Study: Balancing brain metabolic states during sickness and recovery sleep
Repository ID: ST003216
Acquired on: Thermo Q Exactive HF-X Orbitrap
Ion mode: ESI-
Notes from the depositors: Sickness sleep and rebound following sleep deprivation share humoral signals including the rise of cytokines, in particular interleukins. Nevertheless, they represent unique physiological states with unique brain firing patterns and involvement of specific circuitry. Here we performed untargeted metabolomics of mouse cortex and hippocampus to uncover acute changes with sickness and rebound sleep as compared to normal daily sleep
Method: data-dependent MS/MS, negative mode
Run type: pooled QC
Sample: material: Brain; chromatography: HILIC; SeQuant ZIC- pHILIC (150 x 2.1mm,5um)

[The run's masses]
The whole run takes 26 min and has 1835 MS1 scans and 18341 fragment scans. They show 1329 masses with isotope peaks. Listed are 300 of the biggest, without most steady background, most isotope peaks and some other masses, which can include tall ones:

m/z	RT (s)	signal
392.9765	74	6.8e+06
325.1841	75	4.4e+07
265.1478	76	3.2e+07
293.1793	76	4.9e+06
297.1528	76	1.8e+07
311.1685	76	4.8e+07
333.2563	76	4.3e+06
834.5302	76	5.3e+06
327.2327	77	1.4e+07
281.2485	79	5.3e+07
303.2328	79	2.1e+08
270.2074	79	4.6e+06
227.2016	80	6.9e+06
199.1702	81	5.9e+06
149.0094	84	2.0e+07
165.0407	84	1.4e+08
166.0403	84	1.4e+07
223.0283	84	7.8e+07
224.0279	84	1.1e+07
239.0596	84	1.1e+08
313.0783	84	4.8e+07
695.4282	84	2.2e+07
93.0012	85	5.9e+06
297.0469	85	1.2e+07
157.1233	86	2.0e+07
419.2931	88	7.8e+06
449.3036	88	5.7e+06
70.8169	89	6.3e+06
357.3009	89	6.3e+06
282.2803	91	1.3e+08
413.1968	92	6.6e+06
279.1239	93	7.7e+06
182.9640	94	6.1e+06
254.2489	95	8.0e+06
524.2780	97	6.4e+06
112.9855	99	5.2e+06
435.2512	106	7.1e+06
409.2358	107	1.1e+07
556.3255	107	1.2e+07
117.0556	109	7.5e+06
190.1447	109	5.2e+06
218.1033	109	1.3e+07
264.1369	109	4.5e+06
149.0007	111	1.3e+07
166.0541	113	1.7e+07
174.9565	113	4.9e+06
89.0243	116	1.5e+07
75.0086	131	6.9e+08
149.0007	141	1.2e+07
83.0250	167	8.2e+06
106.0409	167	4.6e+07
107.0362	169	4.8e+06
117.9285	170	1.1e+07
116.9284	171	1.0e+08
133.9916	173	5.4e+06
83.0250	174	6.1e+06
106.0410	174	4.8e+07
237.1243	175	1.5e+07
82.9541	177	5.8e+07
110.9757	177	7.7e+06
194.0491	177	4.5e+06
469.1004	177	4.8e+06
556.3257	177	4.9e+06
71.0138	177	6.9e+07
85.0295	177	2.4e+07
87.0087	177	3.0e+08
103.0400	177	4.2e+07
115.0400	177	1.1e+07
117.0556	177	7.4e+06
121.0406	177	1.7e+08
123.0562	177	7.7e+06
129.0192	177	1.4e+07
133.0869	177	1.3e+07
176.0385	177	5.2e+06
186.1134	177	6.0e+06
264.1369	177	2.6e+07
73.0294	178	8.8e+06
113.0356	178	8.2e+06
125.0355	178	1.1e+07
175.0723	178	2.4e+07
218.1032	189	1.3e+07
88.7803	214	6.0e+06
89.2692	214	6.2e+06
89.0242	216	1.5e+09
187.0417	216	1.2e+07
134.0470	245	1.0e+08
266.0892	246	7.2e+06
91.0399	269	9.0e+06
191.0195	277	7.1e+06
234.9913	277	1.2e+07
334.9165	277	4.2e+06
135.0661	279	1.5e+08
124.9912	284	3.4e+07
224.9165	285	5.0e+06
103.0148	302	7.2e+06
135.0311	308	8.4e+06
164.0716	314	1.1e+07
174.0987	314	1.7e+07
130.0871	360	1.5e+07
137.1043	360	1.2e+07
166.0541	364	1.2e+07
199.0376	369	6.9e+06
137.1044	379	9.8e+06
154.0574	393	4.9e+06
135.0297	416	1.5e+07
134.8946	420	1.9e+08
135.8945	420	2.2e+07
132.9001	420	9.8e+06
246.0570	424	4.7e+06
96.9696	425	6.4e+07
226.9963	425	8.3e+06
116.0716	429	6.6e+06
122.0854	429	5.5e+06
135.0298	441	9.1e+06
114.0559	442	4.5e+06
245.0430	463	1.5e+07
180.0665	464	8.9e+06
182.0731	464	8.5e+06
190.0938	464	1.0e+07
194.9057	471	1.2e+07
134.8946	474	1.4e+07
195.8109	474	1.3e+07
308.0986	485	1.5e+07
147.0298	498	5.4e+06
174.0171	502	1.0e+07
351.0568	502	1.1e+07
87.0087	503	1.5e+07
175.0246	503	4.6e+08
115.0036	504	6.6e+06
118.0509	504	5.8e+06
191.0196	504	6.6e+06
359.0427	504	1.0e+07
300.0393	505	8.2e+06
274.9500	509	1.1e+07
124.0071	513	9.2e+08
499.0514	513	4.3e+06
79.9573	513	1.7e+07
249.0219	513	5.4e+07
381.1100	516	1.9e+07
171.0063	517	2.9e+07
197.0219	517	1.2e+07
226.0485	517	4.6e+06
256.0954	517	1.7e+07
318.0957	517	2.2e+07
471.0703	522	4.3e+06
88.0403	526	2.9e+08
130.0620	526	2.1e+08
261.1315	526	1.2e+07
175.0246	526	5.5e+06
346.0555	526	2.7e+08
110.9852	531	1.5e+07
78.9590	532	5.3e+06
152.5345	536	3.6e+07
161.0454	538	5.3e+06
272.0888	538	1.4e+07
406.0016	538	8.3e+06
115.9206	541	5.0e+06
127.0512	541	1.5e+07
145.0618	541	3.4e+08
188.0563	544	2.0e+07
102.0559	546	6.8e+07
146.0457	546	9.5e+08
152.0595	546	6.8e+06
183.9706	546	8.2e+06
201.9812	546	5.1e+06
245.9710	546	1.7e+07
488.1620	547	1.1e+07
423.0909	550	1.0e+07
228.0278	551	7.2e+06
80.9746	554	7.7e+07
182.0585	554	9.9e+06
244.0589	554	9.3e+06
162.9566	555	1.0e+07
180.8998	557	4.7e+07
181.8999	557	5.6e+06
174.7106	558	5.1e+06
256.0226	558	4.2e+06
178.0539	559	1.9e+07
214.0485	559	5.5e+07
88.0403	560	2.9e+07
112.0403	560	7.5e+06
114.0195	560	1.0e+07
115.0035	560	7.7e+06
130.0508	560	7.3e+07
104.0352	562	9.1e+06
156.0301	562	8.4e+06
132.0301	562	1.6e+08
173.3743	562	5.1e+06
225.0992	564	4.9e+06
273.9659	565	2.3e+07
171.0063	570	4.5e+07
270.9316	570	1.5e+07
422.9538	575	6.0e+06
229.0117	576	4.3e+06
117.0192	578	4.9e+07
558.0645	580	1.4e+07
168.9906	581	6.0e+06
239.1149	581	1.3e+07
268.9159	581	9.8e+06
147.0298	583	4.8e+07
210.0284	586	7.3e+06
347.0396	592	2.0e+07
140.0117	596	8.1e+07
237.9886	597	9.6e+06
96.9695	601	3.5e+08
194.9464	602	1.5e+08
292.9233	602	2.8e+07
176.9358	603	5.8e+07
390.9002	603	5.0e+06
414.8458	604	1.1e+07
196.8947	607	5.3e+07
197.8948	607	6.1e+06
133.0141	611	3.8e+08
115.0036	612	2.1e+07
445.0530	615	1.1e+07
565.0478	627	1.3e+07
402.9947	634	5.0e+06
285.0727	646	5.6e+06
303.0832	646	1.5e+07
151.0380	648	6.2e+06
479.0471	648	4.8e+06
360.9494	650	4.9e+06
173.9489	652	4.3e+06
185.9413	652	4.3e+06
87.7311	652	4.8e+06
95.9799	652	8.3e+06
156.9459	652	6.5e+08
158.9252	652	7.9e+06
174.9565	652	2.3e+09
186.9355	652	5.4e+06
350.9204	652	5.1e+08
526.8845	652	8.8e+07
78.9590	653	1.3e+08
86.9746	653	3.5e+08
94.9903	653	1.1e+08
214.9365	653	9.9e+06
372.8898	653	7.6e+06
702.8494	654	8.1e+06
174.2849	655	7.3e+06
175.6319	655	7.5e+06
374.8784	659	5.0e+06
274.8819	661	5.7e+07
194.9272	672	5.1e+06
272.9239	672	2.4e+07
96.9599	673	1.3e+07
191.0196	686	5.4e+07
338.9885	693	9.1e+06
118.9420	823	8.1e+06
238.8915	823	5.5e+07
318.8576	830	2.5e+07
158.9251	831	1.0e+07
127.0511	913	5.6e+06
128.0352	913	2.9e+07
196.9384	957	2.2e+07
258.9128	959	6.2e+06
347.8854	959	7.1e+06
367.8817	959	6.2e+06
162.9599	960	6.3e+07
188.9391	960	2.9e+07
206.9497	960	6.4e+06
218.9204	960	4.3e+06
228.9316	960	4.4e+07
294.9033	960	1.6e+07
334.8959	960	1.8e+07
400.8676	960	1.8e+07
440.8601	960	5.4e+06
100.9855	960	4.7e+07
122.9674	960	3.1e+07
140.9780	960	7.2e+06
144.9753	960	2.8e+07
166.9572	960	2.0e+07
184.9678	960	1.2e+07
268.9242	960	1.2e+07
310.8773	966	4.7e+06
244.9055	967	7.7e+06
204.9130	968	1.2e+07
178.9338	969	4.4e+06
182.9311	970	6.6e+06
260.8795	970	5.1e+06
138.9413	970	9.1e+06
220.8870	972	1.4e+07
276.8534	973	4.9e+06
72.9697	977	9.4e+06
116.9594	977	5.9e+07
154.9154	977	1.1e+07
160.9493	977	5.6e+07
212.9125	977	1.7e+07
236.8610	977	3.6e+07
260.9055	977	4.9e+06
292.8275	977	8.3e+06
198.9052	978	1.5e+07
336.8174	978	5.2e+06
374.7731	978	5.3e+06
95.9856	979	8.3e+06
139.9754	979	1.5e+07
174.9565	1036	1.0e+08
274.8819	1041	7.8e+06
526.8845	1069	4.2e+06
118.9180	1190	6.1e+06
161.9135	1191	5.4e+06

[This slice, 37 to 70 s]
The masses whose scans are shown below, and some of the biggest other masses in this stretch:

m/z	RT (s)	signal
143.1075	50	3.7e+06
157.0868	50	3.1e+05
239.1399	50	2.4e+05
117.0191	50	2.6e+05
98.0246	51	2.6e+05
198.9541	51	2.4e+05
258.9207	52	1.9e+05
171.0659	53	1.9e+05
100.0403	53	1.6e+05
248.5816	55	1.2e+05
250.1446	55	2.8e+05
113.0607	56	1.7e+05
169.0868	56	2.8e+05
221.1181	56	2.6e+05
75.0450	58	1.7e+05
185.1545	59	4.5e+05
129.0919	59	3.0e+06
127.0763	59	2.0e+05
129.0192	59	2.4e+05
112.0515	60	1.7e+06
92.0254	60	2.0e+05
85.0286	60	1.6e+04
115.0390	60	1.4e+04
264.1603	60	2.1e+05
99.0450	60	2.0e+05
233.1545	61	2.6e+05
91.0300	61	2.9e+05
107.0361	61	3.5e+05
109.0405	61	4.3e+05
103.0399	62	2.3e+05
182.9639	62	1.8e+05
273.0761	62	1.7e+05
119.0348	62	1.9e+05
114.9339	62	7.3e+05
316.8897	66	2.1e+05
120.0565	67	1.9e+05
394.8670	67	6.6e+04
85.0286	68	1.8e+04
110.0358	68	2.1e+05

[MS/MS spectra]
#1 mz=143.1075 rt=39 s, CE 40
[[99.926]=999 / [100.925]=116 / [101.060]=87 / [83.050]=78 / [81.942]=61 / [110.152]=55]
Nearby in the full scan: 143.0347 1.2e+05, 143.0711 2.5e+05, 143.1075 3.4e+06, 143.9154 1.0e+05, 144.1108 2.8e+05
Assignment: Likely formula C8H16O2 ([M-H]-, ion C8H15O2-). Some main peaks are unassigned, so the spectrum may be mixed.

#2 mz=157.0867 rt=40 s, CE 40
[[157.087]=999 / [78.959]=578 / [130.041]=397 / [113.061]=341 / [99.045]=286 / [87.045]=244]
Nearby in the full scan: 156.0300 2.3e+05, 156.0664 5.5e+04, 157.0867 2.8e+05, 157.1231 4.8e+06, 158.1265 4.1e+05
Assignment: Ion formula C8H13O3-; adduct and structure open. The spectrum may be mixed.

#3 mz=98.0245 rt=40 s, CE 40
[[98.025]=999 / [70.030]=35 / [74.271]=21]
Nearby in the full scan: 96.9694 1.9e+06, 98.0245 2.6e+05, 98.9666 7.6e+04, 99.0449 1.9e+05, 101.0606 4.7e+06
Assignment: Best ion formula, uncertain: C4H4NO2-. Possibly formed in the source.
Assigned peaks:
  98.025 C4H4NO2- precursor
  70.030 C3H4NO-

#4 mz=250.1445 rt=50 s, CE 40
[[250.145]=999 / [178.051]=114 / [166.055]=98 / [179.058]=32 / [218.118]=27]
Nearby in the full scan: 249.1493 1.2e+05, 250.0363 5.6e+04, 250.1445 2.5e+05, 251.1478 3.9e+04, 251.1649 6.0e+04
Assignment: Likely formula C14H21NO3 ([M-H]-, ion C14H20NO3-).
Assigned peaks:
  250.145 C14H20NO3- precursor
  218.118 C13H16NO2-
  179.058 C9H9NO3-•
  178.051 C9H8NO3-

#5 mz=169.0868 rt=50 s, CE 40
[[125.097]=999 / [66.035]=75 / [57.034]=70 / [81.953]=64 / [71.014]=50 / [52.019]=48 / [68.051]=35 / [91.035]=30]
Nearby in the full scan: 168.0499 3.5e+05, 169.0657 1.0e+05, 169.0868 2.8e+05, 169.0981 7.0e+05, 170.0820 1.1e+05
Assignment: Likely formula C9H14O3 ([M-H]-, ion C9H13O3-). A better scan would help confirm this. The spectrum may be mixed.
Assigned peaks:
  125.097 C8H13O-
  71.014 C3H3O2-
  57.034 C3H5O-
Candidates for C9H14O3 [M-H]-, with the chance of each:
  CC(=O)C1CC(C(=O)O)C1(C)C: 0.13
  2,2-dimethyl-4-oxocyclohexane-1-carboxylic acid, CC1(C)CC(=O)CCC1C(=O)O: 0.07
  3,3-dimethyl-4-oxocyclohexane-1-carboxylic acid, CC1(C)CC(C(=O)O)CCC1=O: 0.04
  2,2-dimethyl-5-oxocyclohexane-1-carboxylic acid, CC1(C)CCC(=O)CC1C(=O)O: 0.04
  1-methyl-2-oxabicyclo[2.2.2]octane-3-carboxylic acid, CC12CCC(CC1)C(C(=O)O)O2: 0.03
  something else: 0.69

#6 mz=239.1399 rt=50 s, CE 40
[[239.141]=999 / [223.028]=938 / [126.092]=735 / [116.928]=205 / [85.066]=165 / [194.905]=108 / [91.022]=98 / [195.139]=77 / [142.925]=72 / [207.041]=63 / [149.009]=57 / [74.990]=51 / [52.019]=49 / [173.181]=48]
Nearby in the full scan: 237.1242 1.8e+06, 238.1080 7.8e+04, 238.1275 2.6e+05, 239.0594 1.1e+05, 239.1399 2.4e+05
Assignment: Best ion formula, uncertain: C12H19N2O3-. A better scan would help confirm this. The spectrum may be mixed.

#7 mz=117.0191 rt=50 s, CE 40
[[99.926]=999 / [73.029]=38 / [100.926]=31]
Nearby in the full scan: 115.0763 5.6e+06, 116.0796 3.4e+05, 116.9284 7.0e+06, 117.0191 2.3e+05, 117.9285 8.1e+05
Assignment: Ion formula C4H5O4-; adduct and structure open. The spectrum may be mixed.

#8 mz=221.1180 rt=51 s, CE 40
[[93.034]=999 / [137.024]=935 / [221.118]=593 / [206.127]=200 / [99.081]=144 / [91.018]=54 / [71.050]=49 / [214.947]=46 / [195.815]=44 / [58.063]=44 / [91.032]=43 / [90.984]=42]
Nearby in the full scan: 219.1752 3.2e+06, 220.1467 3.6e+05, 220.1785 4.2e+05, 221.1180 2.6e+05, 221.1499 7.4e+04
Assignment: Tentatively Hexyl salicylate, CCCCCCOC(=O)c1ccccc1O or a related isomer (C13H18O3, [M-H]-). Class: Benzene and substituted derivatives.
Assigned peaks:
  221.118 C13H17O3- precursor
  137.024 C7H5O3-
  99.081 C6H11O-
  93.034 C6H5O-
  71.050 C4H7O-
Candidates for C13H18O3 [M-H]-, with the chance of each:
  Hexyl salicylate, CCCCCCOC(=O)c1ccccc1O: 0.39
  something else: 0.61

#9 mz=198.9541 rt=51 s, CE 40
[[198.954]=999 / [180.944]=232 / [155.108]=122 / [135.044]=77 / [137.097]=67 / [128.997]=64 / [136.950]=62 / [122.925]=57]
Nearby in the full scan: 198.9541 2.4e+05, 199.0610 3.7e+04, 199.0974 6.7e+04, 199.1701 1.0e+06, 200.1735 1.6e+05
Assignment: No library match. No confident formula. Neutral losses: H2O to 180.944. The spectrum may be mixed.

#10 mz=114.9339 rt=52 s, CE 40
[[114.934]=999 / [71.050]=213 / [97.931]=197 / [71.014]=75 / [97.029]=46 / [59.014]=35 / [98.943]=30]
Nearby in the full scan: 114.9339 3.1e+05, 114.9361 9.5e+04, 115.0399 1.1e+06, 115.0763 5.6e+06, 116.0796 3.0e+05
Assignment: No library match. No confident formula. The spectrum may be mixed.

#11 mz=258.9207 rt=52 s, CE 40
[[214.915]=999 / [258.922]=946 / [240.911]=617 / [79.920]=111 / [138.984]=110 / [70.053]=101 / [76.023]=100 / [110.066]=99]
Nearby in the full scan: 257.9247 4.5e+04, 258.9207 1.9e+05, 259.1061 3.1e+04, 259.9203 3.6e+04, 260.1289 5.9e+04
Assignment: Reads as inorganic or metal-containing ion.

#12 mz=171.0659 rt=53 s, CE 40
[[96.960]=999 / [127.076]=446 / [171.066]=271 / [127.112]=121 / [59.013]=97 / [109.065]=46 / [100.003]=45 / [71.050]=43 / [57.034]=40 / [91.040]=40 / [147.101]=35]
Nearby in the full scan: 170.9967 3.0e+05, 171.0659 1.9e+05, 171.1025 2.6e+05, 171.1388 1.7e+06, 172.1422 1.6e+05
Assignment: Ion formula C8H11O4-; adduct and structure open. The spectrum may be mixed.

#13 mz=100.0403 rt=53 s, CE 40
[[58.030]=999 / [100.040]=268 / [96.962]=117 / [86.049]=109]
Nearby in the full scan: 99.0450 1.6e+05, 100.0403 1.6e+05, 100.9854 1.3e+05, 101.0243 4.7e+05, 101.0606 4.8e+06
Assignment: Likely formula C4H7NO2 ([M-H]-, ion C4H6NO2-).
Assigned peaks:
  100.040 C4H6NO2- precursor
  58.030 C2H4NO-
Candidates for C4H7NO2 [M-H]-, with the chance of each:
  Diacetamide, CC(=O)NC(C)=O: 0.35
  something else: 0.65

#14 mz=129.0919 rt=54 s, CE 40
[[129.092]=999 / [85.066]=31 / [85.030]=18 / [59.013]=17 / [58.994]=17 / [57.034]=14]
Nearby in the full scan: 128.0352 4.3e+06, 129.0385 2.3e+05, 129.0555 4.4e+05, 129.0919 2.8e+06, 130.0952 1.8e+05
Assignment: Likely formula C7H14O2 ([M-H]-, ion C7H13O2-). Class: Fatty Acyls.
Assigned peaks:
  129.092 C7H13O2- precursor
  85.066 C5H9O-
  85.030 C4H5O2-
  59.013 C2H3O2-
  57.034 C3H5O-
Candidates for C7H14O2 [M-H]-, with the chance of each:
  3,4-dimethyl valeric acid, CC(C)C(C)CC(=O)O: 0.05
  2,2-Dimethylpentanoic acid, CCCC(C)(C)C(=O)O: 0.05
  2-Ethyl-2-methylbutanoic acid, CCC(C)(CC)C(=O)O: 0.04
  2,2,3-trimethylbutanoic acid, CC(C)C(C)(C)C(=O)O: 0.04
  something else: 0.82

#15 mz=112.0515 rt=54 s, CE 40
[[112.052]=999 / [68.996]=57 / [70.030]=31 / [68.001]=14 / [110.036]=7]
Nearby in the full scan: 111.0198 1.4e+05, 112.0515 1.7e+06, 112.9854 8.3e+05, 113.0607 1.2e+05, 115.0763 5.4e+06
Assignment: Ion formula C4H6N3O-; adduct and structure open.

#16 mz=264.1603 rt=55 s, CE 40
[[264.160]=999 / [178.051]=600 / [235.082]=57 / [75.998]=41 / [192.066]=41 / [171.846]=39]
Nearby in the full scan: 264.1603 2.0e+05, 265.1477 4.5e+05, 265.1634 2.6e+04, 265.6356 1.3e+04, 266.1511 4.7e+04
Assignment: Likely formula C15H23NO3 ([M-H]-, ion C15H22NO3-).
Assigned peaks:
  264.160 C15H22NO3- precursor
  192.066 C10H10NO3-
  178.051 C9H8NO3-

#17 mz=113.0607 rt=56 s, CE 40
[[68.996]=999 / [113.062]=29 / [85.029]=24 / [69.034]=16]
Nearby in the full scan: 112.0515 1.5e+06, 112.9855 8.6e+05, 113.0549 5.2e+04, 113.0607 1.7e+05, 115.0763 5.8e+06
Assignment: Likely formula C6H10O2 ([M-H]-, ion C6H9O2-). Some main peaks are unassigned, so the spectrum may be mixed. The spectrum may be mixed.

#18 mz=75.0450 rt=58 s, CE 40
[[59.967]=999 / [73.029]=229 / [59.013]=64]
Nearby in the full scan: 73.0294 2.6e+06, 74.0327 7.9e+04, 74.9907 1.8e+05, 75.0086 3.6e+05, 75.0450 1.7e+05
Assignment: Likely formula C3H8O2 ([M-H]-, ion C3H7O2-). The spectrum may be mixed.

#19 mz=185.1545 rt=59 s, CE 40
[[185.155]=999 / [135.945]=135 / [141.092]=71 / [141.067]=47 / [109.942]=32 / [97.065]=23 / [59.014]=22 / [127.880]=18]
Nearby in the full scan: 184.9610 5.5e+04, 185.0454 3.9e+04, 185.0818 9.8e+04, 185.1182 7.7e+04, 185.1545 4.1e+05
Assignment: Likely formula C11H22O2 ([M-H]-, ion C11H21O2-).

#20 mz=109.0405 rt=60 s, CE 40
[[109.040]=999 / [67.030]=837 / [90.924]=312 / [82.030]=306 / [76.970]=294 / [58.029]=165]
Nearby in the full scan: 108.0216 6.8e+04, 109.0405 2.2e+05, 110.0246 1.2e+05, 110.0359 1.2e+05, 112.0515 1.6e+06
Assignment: Likely formula C5H6N2O ([M-H]-, ion C5H5N2O-).
Assigned peaks:
  109.040 C5H5N2O- precursor
  82.030 C4H4NO-
  67.030 C3H3N2-

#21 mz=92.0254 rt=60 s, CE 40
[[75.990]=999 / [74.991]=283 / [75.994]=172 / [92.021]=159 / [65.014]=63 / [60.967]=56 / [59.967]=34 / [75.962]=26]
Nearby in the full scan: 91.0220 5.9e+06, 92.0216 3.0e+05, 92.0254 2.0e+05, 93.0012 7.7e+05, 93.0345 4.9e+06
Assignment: Ion formula C4H2N3-; adduct and structure open. Possibly formed in the source. Some main peaks are unassigned, so the spectrum may be mixed. The spectrum may be mixed.

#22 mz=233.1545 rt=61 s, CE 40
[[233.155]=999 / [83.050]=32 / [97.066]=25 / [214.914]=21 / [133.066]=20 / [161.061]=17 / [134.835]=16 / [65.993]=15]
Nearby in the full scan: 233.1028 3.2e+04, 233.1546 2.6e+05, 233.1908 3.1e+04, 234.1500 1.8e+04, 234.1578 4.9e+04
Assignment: Ion formula C15H21O2-; adduct and structure open.
Assigned peaks:
  233.155 C15H21O2- precursor
  161.061 C10H9O2-
  133.066 C9H9O-
  97.066 C6H9O-
  83.050 C5H7O-

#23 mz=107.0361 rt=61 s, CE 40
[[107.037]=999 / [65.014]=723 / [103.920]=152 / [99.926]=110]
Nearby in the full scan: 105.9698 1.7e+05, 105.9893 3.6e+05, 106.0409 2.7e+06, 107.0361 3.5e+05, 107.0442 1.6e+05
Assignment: Ion formula C4H3N4-; adduct and structure open. Possibly formed in the source.
Assigned peaks:
  107.037 C4H3N4- precursor
  65.014 C3HN2-

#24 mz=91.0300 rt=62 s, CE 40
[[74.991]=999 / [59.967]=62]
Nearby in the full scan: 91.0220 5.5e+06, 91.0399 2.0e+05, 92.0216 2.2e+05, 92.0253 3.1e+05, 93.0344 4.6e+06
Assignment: Best ion formula, uncertain: C5H3N2-. Another ion of the same compound would help confirm this. Some main peaks are unassigned, so the spectrum may be mixed. The spectrum may be mixed.

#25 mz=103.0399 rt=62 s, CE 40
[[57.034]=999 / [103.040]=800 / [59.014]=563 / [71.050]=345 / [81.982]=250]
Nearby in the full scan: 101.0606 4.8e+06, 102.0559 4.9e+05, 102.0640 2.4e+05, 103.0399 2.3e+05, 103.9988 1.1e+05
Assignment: Ion formula C4H7O3-; adduct and structure open.
Assigned peaks:
  103.040 C4H7O3- precursor
  59.014 C2H3O2-
  57.034 C3H5O-

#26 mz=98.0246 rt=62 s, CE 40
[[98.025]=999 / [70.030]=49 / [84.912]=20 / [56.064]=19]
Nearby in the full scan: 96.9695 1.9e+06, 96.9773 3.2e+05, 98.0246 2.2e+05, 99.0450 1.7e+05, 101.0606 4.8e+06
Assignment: Ion formula C4H4NO2-; adduct and structure open.
Assigned peaks:
  98.025 C4H4NO2- precursor
  70.030 C3H4NO-

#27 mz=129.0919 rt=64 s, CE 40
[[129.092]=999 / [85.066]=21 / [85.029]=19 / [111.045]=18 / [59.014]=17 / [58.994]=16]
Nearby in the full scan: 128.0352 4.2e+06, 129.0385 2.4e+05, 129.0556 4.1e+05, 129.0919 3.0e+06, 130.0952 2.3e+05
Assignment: Likely formula C7H14O2 ([M-H]-, ion C7H13O2-). Class: Fatty Acyls.
Assigned peaks:
  129.092 C7H13O2- precursor
  85.066 C5H9O-
  85.029 C4H5O2-
  59.014 C2H3O2-
Candidates for C7H14O2 [M-H]-, with the chance of each:
  5-methylhexanoic acid, CC(C)CCCC(=O)O: 0.19
  CCC(C)CCC(=O)O: 0.13
  Heptanoate, CCCCCCC(=O)O: 0.07
  CCCC(C)CC(=O)O: 0.03
  3,4-dimethyl valeric acid, CC(C)C(C)CC(=O)O: 0.03
  something else: 0.55

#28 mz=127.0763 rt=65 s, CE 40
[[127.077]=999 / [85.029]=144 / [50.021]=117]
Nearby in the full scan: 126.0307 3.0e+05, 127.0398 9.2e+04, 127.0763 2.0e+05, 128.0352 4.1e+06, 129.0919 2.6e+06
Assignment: Likely formula C7H12O2 ([M-H]-, ion C7H11O2-). A better scan would help confirm this. The spectrum may be mixed.
Assigned peaks:
  127.077 C7H11O2- precursor
  85.029 C4H5O2-

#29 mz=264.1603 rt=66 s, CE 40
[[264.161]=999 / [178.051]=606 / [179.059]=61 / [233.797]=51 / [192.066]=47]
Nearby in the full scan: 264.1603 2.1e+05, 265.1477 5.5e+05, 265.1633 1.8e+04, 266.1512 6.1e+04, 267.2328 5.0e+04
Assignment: Likely formula C15H23NO3 ([M-H]-, ion C15H22NO3-).
Assigned peaks:
  264.161 C15H22NO3- precursor
  192.066 C10H10NO3-
  179.059 C9H9NO3-•
  178.051 C9H8NO3-

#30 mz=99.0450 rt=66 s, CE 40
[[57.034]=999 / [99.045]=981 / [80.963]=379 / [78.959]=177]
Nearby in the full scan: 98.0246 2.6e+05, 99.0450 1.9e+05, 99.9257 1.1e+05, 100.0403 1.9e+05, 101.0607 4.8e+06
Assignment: Likely formula C5H8O2 ([M-H]-, ion C5H7O2-). Class: Organooxygen compounds.
Assigned peaks:
  99.045 C5H7O2- precursor
  57.034 C3H5O-

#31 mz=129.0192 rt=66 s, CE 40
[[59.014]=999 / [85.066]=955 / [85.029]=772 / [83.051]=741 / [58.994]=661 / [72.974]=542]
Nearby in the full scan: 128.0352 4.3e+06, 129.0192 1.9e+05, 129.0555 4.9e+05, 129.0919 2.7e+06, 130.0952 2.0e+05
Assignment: Ion formula C5H5O4-; adduct and structure open. The spectrum may be mixed.

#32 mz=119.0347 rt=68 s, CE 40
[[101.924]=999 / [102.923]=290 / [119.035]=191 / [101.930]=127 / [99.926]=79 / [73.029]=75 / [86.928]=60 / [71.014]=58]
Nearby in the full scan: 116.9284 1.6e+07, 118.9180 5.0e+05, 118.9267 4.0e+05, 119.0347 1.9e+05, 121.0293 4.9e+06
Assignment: Reads as inorganic or metal-containing ion. The spectrum may be mixed.

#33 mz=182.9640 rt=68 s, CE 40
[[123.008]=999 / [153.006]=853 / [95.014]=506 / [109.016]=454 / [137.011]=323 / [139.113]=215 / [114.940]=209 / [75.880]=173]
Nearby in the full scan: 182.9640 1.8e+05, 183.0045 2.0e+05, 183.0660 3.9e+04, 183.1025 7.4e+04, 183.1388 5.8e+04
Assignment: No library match. No confident formula. The spectrum may be mixed.

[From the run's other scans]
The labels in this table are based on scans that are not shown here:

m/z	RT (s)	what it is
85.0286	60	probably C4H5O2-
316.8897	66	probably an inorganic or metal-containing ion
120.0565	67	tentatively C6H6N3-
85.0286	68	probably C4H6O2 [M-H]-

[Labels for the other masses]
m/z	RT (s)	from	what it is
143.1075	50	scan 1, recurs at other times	probably C8H16O2 [M-H]- (the spectrum may be mixed) (perhaps background, or a peak's tail)
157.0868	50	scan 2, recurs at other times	probably C8H13O3- (the spectrum may be mixed) (perhaps background, or a peak's tail)
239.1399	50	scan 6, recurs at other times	tentatively C12H19N2O3- (the spectrum may be mixed) (perhaps background, or a peak's tail)
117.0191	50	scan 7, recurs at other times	probably C4H5O4- (the spectrum may be mixed) (perhaps background, or a peak's tail)
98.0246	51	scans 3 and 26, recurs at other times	tentatively C4H4NO2- (perhaps background, or a peak's tail)
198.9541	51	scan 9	unknown
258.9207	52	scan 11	probably an inorganic or metal-containing ion
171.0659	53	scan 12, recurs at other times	probably C8H11O4- (the spectrum may be mixed) (perhaps background, or a peak's tail)
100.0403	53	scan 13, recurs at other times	probably C4H7NO2 [M-H]- (perhaps background, or a peak's tail)
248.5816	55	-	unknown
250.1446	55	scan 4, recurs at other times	probably C14H21NO3 [M-H]- (perhaps background, or a peak's tail)
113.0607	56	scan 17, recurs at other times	probably C6H10O2 [M-H]- (the spectrum may be mixed) (perhaps background, or a peak's tail)
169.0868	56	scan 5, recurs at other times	probably C9H14O3 [M-H]- (the spectrum may be mixed) (perhaps background, or a peak's tail)
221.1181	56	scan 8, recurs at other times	tentatively Hexyl salicylate or an isomer, C13H18O3 [M-H]- (perhaps background, or a peak's tail)
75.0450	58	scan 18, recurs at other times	probably C3H8O2 [M-H]- (the spectrum may be mixed) (perhaps background, or a peak's tail)
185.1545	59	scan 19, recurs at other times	probably C11H22O2 [M-H]- (perhaps background, or a peak's tail)
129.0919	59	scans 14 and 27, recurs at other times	probably C7H14O2 [M-H]- (perhaps background, or a peak's tail)
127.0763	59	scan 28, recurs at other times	probably C7H12O2 [M-H]- (the spectrum may be mixed) (perhaps background, or a peak's tail)
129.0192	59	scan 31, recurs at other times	probably C5H5O4- (the spectrum may be mixed) (perhaps background, or a peak's tail)
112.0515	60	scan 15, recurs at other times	probably C4H6N3O- (perhaps background, or a peak's tail)
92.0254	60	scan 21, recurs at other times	probably C4H2N3- (the spectrum may be mixed) (perhaps background, or a peak's tail)
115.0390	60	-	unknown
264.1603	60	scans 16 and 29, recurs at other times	probably C15H23NO3 [M-H]- (perhaps background, or a peak's tail)
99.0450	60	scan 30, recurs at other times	probably C5H8O2 [M-H]- (perhaps background, or a peak's tail)
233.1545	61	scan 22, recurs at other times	C15H21O2- (perhaps background, or a peak's tail)
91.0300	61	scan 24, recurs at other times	tentatively C5H3N2- (the spectrum may be mixed) (perhaps background, or a peak's tail)
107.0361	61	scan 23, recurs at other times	C4H3N4- (perhaps background, or a peak's tail)
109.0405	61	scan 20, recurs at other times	probably C5H6N2O [M-H]- (perhaps background, or a peak's tail)
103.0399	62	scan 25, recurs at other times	C4H7O3- (perhaps background, or a peak's tail)
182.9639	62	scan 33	unknown
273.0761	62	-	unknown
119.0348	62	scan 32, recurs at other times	probably an inorganic or metal-containing ion (perhaps background, or a peak's tail)
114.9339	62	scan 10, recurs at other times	unknown (perhaps background, or a peak's tail)
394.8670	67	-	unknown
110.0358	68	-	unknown